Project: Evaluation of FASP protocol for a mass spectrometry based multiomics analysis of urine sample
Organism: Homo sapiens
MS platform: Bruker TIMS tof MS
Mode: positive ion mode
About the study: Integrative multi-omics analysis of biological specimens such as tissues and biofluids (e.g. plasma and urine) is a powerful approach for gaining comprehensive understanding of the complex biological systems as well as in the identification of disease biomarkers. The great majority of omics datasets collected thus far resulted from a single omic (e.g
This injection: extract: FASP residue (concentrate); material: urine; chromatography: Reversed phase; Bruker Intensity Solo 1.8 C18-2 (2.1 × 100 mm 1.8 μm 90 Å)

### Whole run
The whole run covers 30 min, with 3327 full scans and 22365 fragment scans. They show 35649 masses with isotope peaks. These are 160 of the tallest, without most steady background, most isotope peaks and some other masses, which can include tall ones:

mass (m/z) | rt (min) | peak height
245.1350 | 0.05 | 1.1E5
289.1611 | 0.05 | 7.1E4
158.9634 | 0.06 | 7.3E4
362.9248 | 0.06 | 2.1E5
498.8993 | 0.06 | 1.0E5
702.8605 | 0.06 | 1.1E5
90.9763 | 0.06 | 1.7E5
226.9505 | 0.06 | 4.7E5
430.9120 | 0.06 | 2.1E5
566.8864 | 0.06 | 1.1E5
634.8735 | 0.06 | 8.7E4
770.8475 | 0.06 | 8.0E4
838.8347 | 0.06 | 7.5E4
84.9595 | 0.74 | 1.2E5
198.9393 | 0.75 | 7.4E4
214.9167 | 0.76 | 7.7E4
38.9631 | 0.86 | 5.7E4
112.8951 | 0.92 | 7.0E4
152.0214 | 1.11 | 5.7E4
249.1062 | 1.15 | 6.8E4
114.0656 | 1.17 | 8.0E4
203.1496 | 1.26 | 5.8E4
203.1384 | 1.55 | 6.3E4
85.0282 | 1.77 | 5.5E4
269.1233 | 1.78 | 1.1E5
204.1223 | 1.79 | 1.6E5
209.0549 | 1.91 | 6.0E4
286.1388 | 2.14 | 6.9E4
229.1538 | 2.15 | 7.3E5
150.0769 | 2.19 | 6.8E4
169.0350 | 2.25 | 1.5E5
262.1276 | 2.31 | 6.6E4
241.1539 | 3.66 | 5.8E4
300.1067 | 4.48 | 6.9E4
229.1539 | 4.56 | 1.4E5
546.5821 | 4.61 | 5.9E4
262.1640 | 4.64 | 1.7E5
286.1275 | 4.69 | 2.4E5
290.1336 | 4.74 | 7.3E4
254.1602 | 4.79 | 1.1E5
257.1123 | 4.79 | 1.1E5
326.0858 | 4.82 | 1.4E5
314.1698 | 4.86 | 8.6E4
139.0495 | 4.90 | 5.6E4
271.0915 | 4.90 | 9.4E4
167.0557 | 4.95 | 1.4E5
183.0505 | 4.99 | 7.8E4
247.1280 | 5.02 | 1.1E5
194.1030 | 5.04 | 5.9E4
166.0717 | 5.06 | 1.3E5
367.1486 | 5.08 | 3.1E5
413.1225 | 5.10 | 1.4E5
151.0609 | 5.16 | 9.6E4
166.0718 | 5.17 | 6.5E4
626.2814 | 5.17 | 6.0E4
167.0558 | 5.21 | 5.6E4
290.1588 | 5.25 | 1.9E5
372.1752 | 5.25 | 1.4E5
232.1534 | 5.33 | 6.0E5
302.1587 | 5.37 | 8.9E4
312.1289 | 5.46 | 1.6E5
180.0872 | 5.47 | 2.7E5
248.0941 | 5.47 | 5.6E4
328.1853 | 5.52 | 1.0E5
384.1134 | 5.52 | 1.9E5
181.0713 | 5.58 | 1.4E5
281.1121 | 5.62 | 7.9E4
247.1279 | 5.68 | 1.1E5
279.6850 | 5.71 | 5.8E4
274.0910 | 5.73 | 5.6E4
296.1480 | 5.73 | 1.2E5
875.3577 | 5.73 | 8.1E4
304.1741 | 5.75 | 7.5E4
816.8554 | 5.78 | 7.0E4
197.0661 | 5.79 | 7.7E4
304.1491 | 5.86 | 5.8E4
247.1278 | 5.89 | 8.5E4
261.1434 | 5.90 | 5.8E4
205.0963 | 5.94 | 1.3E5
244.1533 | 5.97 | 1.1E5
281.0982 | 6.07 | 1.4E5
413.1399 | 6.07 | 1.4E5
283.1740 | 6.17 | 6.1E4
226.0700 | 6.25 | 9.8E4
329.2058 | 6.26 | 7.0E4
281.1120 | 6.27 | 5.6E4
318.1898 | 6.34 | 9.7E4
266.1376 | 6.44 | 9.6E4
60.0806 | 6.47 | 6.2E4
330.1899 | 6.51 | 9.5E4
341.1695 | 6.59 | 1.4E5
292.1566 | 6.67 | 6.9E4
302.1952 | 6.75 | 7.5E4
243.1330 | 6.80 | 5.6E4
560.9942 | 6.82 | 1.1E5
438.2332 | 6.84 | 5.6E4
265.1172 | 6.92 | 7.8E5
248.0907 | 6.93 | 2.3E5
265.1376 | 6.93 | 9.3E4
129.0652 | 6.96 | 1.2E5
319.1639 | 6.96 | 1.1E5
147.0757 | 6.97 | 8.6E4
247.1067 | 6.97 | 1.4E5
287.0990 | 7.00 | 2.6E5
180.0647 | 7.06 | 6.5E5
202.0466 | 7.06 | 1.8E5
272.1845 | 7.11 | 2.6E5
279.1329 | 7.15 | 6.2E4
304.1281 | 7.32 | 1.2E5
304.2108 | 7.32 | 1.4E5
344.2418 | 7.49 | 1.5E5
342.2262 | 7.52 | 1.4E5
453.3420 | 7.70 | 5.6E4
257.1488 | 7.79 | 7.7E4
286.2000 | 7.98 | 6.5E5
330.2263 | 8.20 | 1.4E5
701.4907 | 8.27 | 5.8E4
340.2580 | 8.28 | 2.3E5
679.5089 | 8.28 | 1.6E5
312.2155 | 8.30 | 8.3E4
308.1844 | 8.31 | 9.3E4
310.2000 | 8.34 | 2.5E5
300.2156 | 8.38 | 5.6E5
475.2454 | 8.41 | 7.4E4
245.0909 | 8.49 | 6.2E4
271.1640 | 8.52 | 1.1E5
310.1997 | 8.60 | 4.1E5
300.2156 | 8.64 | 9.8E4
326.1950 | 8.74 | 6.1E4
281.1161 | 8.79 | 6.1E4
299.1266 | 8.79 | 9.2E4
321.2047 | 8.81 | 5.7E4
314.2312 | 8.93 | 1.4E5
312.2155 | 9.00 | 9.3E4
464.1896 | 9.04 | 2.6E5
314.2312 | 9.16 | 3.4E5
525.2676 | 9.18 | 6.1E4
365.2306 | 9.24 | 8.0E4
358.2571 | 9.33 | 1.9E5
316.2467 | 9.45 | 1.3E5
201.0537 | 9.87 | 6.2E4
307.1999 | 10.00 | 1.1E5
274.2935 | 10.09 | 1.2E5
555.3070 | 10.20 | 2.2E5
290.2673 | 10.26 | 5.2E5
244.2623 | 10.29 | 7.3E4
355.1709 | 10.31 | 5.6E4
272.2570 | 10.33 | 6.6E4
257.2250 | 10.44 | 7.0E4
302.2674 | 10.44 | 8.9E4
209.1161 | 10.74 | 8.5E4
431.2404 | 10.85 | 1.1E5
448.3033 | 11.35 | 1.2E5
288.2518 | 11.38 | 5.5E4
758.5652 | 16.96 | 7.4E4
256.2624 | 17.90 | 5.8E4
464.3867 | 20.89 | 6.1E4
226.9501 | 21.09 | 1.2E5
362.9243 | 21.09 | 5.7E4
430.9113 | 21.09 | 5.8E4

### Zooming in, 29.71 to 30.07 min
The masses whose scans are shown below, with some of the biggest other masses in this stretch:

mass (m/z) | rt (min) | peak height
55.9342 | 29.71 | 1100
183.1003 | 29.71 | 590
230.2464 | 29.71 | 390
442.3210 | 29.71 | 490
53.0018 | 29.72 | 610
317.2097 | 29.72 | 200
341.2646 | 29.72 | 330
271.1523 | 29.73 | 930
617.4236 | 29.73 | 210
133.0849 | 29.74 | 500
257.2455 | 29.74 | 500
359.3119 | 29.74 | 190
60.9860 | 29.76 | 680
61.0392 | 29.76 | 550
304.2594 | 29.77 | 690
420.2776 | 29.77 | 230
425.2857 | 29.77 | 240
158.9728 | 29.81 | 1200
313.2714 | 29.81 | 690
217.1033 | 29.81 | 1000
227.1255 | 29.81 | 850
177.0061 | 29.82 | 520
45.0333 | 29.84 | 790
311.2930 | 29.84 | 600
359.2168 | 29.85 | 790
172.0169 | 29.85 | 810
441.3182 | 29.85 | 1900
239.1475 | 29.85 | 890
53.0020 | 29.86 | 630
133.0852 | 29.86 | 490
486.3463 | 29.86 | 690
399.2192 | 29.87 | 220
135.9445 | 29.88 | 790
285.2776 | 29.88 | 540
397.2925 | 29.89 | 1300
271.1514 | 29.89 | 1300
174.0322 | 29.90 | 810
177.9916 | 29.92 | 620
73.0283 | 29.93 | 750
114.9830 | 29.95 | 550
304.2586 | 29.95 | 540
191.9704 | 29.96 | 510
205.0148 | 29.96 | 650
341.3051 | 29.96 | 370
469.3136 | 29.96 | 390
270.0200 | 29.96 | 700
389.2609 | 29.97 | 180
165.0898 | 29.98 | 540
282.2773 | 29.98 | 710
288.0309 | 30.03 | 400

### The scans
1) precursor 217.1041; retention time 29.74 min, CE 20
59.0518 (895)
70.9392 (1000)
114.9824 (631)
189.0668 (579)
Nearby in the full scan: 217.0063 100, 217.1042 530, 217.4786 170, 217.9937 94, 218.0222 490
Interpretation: Reads as inorganic or metal-containing ion. A better scan would help confirm this.

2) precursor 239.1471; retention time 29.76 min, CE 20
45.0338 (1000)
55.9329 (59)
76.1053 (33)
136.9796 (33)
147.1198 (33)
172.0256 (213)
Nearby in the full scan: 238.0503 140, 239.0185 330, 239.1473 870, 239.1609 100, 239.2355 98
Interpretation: Ion C10H23O6+, likely [M+H]+ of C10H22O6; structure open. A better scan would help confirm this.
Chance of each structure for C10H22O6 [M+H]+: pentaethylene glycol, OCCOCCOCCOCCOCCO (27%) | other (73%)
Annotated peaks: m/z 45.0338 C2H5O+

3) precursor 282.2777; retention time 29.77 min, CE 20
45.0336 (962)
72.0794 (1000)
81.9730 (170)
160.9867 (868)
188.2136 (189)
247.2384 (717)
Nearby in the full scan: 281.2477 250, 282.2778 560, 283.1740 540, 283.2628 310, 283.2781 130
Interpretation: Ion formula probably C18H36NO+. A better scan would help confirm this.

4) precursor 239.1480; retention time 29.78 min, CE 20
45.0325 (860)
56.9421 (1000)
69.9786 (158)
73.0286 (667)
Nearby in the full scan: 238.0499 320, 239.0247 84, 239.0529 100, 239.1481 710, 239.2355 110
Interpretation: Ion C10H23O6+, likely [M+H]+ of C10H22O6; structure open. Class: Organooxygen compounds. A better scan would help confirm this.
Chance of each structure for C10H22O6 [M+H]+: pentaethylene glycol, OCCOCCOCCOCCOCCO (26%) | other (74%)
Annotated peaks: m/z 45.0325 C2H5O+ | m/z 73.0286 C3H5O2+

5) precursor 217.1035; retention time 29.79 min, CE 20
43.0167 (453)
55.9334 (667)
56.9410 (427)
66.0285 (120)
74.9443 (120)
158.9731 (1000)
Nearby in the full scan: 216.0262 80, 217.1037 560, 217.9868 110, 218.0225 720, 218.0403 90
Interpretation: Reads as inorganic or metal-containing ion. A better scan would help confirm this.

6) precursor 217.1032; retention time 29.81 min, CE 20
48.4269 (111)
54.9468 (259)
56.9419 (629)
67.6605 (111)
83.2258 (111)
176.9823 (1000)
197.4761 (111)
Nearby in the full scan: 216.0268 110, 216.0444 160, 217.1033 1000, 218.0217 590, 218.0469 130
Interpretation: Reads as inorganic or metal-containing ion. A better scan would help confirm this.

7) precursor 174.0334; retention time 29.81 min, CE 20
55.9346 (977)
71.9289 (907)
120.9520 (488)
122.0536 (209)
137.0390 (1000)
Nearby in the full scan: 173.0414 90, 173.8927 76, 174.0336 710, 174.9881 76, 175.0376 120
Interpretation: Reads as inorganic or metal-containing ion.

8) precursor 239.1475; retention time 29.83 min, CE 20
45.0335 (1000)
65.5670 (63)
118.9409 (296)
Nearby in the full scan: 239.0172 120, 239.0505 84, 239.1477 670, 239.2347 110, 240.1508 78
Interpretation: Ion C10H23O6+, likely [M+H]+ of C10H22O6; structure open. Class: Organooxygen compounds. A better scan would help confirm this.
Chance of each structure for C10H22O6 [M+H]+: pentaethylene glycol, OCCOCCOCCOCCOCCO (26%) | other (74%)
Annotated peaks: m/z 45.0335 C2H5O+

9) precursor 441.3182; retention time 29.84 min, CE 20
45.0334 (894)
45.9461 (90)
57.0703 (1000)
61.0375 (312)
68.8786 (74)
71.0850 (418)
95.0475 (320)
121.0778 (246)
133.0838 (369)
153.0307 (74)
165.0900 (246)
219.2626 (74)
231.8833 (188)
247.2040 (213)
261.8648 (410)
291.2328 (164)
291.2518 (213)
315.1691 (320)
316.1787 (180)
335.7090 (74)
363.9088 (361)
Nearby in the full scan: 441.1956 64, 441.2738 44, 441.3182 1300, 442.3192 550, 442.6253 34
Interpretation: Formula candidates: C25H45O6+, score 0.19. Small ions: 71.0850 C5H11+, 57.0703 C4H9+, 45.0334 C2H5O+.

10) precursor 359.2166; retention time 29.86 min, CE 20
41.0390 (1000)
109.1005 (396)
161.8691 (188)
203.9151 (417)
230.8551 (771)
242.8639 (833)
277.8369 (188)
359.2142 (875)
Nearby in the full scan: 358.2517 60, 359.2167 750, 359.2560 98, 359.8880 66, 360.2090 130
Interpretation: Small ions: 109.1005 C8H13+, 41.0390 C3H5+.

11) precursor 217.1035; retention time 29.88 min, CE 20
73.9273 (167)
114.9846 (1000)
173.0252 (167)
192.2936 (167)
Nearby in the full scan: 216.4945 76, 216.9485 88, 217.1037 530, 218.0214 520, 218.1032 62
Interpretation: Reads as inorganic or metal-containing ion. A better scan would help confirm this.

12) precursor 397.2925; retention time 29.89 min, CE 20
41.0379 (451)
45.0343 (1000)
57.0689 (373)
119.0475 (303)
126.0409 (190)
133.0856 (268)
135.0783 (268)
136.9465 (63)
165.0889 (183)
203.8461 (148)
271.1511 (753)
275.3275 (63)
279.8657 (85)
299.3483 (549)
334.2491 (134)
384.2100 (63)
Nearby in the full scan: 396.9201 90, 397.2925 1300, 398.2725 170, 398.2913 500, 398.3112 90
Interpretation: Small ions: 133.0856 C6H13O3+, 41.0379 C3H5+. Commonly read as 133.0856 (polyethylene glycol unit), though other structures fit.

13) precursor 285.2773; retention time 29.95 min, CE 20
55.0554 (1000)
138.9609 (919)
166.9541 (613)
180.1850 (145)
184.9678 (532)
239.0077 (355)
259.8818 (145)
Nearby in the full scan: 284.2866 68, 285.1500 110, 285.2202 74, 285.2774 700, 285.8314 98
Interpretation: Ion formula probably C18H37O2+. Much of the strong signal is not assigned to this ion.

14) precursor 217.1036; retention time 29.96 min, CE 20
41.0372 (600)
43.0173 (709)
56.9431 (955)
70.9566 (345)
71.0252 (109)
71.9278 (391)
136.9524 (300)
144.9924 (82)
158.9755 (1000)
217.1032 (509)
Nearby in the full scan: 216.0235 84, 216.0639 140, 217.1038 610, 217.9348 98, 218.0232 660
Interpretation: Reads as inorganic or metal-containing ion. A better scan would help confirm this.

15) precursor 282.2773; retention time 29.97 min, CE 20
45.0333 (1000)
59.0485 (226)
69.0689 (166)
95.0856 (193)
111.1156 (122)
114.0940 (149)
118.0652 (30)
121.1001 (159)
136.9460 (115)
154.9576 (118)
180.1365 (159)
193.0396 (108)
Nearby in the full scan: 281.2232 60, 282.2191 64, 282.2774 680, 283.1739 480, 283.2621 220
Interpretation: Ion formula probably C18H36NO+. A better scan would help confirm this.
Annotated peaks: m/z 45.0333 C2H5O+ | m/z 59.0485 C3H7O+ | m/z 69.0689 C5H9+ | m/z 95.0856 C7H11+ | m/z 111.1156 C8H15+ | m/z 121.1001 C9H13+

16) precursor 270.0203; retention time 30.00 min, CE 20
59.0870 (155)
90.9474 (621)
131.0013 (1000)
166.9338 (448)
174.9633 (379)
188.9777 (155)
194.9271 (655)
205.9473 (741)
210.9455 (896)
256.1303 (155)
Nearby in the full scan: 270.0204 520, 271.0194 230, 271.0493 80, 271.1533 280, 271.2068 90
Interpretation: Reads as inorganic or metal-containing ion.

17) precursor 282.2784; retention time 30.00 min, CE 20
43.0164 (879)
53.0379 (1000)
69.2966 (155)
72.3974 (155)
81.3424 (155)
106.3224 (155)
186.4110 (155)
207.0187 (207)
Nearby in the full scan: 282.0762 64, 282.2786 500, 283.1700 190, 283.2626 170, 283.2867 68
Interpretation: Ion formula probably C18H36NO+. A better scan would help confirm this.

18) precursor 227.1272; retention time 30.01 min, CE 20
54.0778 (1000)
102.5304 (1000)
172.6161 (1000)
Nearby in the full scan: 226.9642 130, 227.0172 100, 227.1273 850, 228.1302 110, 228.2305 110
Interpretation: Ion formula probably C12H19O4+. A better scan would help confirm this. Much of the strong signal is not assigned to this ion.

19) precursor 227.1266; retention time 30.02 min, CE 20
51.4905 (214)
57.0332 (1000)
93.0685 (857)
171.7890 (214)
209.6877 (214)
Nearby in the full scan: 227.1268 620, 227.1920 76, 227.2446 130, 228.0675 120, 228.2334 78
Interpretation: Ion formula probably C12H19O4+.

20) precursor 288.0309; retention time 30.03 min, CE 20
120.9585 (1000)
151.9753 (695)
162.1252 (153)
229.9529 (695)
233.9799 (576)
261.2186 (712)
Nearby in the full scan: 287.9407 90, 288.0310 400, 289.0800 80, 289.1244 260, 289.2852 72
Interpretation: Reads as inorganic or metal-containing ion.

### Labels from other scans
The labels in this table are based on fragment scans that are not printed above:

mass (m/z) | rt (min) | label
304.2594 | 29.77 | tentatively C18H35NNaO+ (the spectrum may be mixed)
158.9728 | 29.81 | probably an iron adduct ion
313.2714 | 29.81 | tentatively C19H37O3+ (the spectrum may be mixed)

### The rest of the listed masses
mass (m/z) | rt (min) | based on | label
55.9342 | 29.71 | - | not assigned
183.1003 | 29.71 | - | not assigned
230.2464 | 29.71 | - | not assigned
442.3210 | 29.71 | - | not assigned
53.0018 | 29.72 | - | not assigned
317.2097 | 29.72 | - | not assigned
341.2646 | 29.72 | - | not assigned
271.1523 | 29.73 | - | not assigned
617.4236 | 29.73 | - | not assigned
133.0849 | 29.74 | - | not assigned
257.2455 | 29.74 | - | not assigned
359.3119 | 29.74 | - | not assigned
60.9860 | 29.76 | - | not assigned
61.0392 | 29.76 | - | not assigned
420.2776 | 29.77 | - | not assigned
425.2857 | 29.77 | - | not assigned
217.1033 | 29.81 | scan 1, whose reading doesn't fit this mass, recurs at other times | not assigned (perhaps background, or a peak's tail)
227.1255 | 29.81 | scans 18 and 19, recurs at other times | tentatively C12H19O4+ (the spectrum may be mixed) (perhaps background, or a peak's tail)
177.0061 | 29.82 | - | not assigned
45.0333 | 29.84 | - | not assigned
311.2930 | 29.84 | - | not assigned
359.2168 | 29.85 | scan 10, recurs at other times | not assigned (perhaps background, or a peak's tail)
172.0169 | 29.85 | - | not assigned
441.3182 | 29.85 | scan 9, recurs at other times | not assigned (perhaps background, or a peak's tail)
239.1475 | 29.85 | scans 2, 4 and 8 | probably C10H22O6 [M+H]+
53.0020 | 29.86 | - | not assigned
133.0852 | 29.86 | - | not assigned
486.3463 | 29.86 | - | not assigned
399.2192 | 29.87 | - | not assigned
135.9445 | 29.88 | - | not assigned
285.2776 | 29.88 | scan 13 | tentatively C18H37O2+ (the spectrum may be mixed)
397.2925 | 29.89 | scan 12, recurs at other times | not assigned (perhaps background, or a peak's tail)
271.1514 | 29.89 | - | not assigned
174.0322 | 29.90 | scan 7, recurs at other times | probably an inorganic or metal-containing ion (perhaps background, or a peak's tail)
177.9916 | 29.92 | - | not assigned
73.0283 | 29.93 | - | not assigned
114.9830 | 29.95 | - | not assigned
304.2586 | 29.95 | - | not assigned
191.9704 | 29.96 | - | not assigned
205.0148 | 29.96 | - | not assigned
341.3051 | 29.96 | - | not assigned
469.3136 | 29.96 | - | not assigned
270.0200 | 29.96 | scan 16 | probably an inorganic or metal-containing ion
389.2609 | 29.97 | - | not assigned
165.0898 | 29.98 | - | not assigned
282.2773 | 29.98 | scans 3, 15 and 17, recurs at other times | tentatively C18H36NO+ (perhaps background, or a peak's tail)
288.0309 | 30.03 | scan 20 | probably an inorganic or metal-containing ion